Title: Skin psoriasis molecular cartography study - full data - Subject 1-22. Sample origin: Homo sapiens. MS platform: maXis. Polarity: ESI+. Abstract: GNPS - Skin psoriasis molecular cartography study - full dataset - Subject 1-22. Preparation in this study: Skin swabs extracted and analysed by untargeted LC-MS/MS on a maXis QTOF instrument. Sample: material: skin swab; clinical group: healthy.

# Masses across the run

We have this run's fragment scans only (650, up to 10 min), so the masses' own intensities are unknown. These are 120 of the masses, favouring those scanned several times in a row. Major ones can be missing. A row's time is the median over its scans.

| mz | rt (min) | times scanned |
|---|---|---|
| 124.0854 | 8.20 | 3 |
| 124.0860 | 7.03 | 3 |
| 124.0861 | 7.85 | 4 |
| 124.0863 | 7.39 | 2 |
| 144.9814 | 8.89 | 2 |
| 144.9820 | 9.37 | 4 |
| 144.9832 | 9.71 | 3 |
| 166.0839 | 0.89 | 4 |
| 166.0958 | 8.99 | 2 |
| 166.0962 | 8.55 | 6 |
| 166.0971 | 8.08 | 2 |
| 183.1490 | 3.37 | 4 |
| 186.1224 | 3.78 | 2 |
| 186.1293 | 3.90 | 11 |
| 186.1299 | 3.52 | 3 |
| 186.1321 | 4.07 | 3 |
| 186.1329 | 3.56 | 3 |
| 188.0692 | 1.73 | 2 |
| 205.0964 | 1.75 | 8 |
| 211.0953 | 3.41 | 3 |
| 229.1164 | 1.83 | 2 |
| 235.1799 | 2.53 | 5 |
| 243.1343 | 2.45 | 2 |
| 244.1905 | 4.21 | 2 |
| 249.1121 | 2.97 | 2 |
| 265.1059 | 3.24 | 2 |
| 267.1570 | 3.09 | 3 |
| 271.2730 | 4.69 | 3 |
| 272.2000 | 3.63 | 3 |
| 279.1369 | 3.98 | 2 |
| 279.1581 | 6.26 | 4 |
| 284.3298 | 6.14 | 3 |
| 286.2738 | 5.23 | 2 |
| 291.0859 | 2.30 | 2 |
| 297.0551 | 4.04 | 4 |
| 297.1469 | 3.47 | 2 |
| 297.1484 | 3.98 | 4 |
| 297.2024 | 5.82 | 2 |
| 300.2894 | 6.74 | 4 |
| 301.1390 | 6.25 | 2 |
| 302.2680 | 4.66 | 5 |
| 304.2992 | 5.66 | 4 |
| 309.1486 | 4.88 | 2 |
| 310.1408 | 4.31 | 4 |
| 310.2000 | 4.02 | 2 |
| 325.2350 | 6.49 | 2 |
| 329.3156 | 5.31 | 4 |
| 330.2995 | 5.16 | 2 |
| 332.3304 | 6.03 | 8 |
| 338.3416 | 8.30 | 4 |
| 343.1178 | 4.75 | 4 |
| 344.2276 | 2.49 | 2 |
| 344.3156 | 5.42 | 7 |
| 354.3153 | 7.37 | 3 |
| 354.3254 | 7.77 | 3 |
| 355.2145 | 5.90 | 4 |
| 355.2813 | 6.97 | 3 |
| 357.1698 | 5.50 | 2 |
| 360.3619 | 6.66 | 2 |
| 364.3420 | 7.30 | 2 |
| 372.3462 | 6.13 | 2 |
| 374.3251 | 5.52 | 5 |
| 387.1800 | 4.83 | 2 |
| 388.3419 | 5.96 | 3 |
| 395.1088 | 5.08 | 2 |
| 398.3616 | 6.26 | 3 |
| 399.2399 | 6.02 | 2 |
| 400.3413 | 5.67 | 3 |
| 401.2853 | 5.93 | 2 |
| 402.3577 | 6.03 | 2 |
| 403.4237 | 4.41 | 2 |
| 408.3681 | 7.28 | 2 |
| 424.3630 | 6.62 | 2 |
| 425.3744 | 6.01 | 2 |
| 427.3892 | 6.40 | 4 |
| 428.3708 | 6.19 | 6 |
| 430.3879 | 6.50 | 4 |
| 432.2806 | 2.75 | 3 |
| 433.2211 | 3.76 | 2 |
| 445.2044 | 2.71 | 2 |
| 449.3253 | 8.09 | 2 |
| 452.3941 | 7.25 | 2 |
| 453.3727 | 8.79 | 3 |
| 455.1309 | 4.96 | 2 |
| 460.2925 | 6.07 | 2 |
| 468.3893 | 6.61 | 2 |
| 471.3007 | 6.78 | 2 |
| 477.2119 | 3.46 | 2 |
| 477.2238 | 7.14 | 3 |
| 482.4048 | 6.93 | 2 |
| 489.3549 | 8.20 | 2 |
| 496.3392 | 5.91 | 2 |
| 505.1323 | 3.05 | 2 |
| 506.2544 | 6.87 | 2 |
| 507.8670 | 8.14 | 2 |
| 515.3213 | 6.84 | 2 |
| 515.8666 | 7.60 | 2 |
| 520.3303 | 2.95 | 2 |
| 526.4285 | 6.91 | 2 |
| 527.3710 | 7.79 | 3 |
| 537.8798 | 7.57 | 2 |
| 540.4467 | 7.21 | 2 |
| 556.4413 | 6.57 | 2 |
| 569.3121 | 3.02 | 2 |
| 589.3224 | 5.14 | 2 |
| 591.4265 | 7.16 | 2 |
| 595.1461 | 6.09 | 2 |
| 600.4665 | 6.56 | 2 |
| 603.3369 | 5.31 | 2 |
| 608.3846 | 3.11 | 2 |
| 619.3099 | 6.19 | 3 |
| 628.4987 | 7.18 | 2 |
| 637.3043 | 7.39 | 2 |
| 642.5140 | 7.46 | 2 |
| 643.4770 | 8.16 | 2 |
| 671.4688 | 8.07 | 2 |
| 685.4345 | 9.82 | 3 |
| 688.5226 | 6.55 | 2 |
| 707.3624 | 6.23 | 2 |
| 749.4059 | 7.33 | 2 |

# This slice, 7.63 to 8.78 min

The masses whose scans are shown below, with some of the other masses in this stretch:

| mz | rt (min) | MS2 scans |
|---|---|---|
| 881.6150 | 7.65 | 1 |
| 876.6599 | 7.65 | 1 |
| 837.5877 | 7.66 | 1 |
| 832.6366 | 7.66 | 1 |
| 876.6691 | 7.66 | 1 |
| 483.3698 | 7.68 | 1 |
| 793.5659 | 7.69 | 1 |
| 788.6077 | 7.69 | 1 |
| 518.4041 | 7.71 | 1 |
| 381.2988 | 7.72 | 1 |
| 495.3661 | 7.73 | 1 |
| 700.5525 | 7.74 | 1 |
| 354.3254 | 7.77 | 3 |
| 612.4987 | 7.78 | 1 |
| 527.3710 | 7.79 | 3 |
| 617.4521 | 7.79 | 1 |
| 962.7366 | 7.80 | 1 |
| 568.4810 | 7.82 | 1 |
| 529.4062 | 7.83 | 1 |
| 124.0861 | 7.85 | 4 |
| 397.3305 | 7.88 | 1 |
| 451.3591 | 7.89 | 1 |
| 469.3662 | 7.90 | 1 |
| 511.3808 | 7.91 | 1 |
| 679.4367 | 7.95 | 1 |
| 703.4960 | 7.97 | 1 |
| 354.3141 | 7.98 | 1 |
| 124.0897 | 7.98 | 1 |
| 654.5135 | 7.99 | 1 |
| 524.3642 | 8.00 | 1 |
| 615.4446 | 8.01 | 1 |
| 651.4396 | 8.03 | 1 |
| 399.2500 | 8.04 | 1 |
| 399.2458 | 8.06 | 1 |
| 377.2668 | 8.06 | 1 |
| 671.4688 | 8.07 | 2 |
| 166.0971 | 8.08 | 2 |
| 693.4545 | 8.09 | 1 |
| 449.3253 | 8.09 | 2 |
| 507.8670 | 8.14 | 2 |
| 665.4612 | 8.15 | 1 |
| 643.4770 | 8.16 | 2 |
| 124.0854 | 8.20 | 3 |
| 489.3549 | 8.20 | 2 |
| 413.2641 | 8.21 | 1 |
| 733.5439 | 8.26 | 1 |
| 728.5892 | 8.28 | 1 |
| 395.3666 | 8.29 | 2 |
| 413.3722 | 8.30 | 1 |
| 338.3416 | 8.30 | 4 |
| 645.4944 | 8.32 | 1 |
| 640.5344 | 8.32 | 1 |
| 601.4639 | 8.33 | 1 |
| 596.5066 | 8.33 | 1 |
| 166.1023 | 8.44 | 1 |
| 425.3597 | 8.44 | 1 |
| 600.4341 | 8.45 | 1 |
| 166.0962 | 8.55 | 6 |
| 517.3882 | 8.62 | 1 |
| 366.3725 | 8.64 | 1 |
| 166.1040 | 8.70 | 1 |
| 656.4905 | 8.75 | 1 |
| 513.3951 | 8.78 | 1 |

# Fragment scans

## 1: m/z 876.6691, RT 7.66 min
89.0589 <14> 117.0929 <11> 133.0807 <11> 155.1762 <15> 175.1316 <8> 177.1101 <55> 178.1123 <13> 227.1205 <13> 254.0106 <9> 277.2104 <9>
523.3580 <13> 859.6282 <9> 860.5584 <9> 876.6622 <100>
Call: Fragments with one fitting formula: 89.0589 C4H9O2+.

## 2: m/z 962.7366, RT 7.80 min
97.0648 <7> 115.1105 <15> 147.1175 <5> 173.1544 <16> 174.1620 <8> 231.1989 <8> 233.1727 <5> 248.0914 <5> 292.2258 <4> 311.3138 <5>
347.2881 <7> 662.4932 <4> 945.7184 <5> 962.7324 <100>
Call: Fragments with one fitting formula: 173.1544 C10H21O2+, 147.1175 C11H15+.

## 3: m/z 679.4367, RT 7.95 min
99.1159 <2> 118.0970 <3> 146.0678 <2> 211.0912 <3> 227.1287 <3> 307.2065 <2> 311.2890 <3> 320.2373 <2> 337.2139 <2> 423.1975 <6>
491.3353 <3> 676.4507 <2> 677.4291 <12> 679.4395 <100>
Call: Ion formula C36H64NaO10+; adduct and structure open. This scan alone may not settle the call.

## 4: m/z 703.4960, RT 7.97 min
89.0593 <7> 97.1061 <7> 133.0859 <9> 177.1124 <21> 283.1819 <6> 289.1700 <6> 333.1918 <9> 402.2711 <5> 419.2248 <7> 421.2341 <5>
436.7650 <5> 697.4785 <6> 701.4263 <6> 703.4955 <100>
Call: Tentatively CCCCCCCCCCCCCCCCCC(=O)OCCOCCOCCOCCOCCOCCOCCOCCOCCO or a related isomer (C36H72O11, [M+Na]+). This ion alone may not settle the call.

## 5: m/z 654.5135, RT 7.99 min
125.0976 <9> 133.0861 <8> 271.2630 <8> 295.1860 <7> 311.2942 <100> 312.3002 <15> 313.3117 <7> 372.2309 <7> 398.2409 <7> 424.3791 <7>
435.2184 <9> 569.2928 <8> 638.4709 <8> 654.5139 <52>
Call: C34H72NO10+; most likely C34H68O10 as [M+NH4]+. No structure assigned.
Chance of each structure for C34H68O10 [M+NH4]+: CCCCCCCCCCCCCCCCCC(=O)OCCOCCOCCOCCOCCOCCOCCOCCO: 0.41 | CC(C)CCCCCCCCCCCCCCC(=O)OCCOCCOCCOCCOCCOCCOCCOCCO: 0.04 | not listed: 0.55

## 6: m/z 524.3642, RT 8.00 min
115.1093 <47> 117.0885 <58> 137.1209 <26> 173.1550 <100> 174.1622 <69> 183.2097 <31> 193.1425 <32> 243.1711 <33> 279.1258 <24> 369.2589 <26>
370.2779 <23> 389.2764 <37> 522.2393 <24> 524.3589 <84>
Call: Ion formula probably C28H52NaO7+. What was isolated is the M+1 isotope of that ion.

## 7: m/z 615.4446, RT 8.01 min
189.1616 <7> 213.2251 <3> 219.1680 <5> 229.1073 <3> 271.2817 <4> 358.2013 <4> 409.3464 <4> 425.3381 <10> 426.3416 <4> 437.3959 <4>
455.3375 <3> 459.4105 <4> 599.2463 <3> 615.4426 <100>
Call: Ion formula C32H64NaO9+; adduct and structure open. This ion alone may not settle the call.

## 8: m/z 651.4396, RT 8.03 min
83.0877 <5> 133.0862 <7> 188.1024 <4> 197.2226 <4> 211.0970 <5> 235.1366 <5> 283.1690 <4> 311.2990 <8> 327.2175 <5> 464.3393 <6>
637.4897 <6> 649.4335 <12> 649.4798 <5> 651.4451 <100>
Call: Ion formula probably C35H64NaO9+. This ion alone may not settle the call.

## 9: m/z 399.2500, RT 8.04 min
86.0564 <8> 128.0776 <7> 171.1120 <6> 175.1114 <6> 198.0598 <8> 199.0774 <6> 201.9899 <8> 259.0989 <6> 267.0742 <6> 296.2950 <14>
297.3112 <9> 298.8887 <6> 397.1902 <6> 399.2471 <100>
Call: Ion formula probably C23H36NaO4+. This scan alone may not settle the call.

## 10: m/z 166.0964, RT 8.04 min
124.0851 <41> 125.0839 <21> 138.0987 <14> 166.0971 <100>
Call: Mass differences fit C2H2O to 124.0851. Ion formula probably C8H12N3O+. This scan alone may not settle the call.

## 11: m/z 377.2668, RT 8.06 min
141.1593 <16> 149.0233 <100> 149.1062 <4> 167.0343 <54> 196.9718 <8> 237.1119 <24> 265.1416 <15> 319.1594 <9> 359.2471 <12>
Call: Ion formula probably C23H37O4+. This scan alone may not settle the call.
Chance of each structure for C23H36O4 [M+H]+: 2-O-decyl 1-O-pentyl benzene-1,2-dicarboxylate, CCCCCCCCCCOC(=O)c1ccccc1C(=O)OCCCCC: 0.18 | CCCCCOC(=O)c1ccccc1C(=O)OC(CC)CCC(CC)CC: 0.03 | 1-O-decyl 2-O-(3-methylbutyl) benzene-1,2-dicarboxylate, CCCCCCCCCCOC(=O)c1ccccc1C(=O)OCCC(C)C: 0.03 | 2-O-decan-2-yl 1-O-pentyl benzene-1,2-dicarboxylate, CCCCCCCCC(C)OC(=O)c1ccccc1C(=O)OCCCCC: 0.03 | not listed: 0.73

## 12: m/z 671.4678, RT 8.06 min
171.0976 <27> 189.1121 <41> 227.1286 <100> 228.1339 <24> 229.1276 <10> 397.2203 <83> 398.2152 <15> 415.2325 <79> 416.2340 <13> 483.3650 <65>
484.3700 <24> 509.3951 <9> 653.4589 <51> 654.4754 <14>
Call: Mass differences fit H2O to 653.4589. Ion formula probably C37H67O10+.

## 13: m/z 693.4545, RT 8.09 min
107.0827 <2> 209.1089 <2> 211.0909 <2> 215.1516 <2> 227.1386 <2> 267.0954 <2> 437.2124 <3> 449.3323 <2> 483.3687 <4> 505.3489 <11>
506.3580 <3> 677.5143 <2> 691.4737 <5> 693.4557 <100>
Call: Ion formula probably C37H66NaO10+.

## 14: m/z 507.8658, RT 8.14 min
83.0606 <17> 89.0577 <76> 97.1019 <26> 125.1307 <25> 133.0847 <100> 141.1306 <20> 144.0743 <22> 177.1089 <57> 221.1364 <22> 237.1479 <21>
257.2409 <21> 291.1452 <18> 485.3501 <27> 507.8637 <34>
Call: Fragments with one fitting formula: 97.1019 C7H13+, 83.0606 C4H7N2+.

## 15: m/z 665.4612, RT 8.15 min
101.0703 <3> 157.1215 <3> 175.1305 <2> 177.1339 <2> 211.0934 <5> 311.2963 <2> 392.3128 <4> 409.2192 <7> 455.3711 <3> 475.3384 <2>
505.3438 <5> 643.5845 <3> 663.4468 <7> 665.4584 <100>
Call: Ion formula C36H66NaO9+; adduct and structure open. This ion alone may not settle the call.

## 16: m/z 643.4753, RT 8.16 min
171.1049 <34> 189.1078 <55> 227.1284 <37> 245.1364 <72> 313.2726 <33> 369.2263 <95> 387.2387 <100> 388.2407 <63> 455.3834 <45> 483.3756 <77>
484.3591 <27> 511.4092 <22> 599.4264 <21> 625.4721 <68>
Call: Ion formula C36H67O9+; adduct and structure open. This scan alone may not settle the call. Some main peaks are unassigned, so the spectrum may be mixed.

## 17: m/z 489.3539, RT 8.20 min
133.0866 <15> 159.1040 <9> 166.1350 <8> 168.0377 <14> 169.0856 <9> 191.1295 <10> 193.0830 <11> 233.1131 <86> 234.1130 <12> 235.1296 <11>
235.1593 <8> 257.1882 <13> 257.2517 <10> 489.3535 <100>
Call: Ion formula probably C30H49O5+. This scan alone may not settle the call.

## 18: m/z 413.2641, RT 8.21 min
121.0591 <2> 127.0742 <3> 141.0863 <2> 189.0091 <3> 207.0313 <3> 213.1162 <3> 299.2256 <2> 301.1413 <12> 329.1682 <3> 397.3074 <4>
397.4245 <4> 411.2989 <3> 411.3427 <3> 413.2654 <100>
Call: Fragment formulas: 301.1413 C16H22NaO4+, 127.0742 C7H11O2+. Ion formula probably C24H38NaO4+.

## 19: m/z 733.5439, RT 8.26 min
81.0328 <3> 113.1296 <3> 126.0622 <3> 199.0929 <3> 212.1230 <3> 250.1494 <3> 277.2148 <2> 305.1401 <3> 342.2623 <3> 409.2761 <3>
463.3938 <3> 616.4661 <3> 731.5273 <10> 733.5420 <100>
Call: Ion formula probably C38H78NaO11+. This ion alone may not settle the call.

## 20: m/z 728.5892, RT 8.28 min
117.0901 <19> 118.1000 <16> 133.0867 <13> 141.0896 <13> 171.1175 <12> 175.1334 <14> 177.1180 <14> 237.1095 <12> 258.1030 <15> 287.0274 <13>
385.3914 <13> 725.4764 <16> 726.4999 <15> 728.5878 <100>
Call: Ion formula probably C38H82NO11+. This scan alone may not settle the call.

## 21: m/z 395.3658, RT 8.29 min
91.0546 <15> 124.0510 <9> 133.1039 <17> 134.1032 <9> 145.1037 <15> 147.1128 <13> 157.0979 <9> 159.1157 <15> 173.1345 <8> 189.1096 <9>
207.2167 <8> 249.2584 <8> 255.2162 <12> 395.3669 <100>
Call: Ion formula C29H47+; adduct and structure open. This scan alone may not settle the call.

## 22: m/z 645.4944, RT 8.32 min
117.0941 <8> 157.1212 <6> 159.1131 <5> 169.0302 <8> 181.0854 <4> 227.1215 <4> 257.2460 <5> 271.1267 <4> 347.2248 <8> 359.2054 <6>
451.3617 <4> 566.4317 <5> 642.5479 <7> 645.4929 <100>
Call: Ion formula probably C34H70NaO9+. This ion alone may not settle the call.

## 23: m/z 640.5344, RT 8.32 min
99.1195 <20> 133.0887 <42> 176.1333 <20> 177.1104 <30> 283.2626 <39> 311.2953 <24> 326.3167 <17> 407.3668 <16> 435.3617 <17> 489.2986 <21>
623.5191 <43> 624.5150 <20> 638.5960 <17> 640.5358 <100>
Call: Ion formula probably C34H74NO9+.

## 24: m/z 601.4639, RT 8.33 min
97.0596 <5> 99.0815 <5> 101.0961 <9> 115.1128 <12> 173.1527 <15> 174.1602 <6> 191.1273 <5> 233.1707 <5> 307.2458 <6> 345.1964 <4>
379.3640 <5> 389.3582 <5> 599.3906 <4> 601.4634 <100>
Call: Ion formula probably C32H66NaO8+. This ion alone may not settle the call.

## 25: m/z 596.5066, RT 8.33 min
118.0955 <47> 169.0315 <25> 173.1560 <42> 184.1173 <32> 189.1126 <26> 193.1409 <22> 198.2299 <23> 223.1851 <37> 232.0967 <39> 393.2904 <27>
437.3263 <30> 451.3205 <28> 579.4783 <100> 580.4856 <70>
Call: Mass differences fit NH3 to 579.4783. Ion formula probably C32H70NO8+. This scan alone may not settle the call.

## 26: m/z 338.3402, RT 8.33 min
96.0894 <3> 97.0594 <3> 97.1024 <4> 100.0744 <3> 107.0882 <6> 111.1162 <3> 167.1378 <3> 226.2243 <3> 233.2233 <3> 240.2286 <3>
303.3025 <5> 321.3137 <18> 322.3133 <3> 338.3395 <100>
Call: Mass differences fit NH3 to 321.3137, H2O + NH3 to 303.3025. Likely the lipid FA 22:1 amide (C22H43NO, [M+H]+).

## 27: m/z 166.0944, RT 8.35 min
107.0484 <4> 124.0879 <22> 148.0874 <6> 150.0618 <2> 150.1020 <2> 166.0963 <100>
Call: Ion formula probably C6H13N3NaO+. This scan alone may not settle the call.

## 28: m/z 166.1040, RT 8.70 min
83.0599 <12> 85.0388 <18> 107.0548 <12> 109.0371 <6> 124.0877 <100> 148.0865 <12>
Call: Fragments with one fitting formula: 83.0599 C4H7N2+.

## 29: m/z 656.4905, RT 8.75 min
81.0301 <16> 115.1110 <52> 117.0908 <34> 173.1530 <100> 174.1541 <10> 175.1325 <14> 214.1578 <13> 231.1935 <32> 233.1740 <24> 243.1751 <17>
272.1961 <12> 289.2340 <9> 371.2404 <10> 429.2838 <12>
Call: Fragments: 173.1530 C10H21O2+, 115.1110 C7H15O+. C33H70NO11+; most likely C33H66O11 as [M+NH4]+. No structure assigned.

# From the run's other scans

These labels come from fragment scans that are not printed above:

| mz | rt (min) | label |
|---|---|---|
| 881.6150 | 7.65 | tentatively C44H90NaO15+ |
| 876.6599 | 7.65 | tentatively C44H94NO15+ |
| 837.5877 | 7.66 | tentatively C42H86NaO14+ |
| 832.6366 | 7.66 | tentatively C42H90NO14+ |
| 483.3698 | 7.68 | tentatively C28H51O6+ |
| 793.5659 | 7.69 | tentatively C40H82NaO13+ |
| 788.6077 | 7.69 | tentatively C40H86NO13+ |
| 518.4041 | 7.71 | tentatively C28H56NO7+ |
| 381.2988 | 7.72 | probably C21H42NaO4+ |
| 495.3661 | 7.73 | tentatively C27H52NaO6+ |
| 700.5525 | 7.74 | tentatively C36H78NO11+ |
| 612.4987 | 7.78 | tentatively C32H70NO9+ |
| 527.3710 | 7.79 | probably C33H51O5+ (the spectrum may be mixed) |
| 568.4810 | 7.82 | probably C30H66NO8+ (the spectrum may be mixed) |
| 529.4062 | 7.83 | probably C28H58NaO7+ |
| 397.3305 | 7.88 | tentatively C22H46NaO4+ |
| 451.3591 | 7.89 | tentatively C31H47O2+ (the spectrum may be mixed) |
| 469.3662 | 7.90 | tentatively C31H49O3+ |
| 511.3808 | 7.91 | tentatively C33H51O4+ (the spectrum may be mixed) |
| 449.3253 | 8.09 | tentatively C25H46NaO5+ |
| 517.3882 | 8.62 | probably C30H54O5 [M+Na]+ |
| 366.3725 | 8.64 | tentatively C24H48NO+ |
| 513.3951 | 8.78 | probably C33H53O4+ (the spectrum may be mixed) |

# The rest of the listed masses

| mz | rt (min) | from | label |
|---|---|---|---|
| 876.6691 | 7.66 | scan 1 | no label |
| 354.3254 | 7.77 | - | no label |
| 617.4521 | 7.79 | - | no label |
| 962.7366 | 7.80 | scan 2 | no label |
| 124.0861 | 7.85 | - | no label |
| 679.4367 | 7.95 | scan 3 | probably C36H64NaO10+ |
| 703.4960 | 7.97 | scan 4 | tentatively CCCCCCCCCCCCCCCCCC(=O)OCCOCCOCCOCCOCCOCCOCCOCCOCCO or an isomer, C36H72O11 [M+Na]+, usually a lab contaminant |
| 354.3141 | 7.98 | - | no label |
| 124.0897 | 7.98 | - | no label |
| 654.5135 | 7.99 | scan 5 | probably C34H68O10 [M+NH4]+ |
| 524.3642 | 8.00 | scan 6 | perhaps an isotope peak of C28H52NaO7+ |
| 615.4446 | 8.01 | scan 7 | probably C32H64NaO9+ |
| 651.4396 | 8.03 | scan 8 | tentatively C35H64NaO9+ |
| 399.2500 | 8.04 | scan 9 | tentatively C23H36NaO4+ |
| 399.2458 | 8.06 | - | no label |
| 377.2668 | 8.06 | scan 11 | tentatively C23H37O4+ |
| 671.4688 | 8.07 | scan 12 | tentatively C37H67O10+ |
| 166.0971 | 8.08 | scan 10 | tentatively C8H12N3O+ |
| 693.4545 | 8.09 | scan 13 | tentatively C37H66NaO10+ |
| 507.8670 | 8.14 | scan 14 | no label |
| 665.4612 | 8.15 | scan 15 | probably C36H66NaO9+ |
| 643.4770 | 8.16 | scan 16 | probably C36H67O9+ (the spectrum may be mixed) |
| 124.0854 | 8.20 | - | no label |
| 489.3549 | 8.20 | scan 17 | tentatively C30H49O5+ |
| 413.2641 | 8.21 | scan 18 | tentatively C24H38NaO4+ |
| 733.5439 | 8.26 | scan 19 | tentatively C38H78NaO11+ |
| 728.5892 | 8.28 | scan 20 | tentatively C38H82NO11+ |
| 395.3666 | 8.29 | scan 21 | probably C29H47+ |
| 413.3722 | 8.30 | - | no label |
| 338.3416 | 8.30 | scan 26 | likely FA 22:1 amide, C22H43NO [M+H]+, usually a lab contaminant |
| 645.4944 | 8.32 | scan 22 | tentatively C34H70NaO9+ |
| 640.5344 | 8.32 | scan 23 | tentatively C34H74NO9+ |
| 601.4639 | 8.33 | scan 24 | tentatively C32H66NaO8+ |
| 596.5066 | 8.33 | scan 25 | tentatively C32H70NO8+ |
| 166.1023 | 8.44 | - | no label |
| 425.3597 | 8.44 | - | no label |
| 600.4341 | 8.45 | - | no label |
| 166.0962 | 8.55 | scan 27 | tentatively C6H13N3NaO+ |
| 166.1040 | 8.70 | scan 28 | no label |
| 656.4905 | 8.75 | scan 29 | probably C33H66O11 [M+NH4]+ |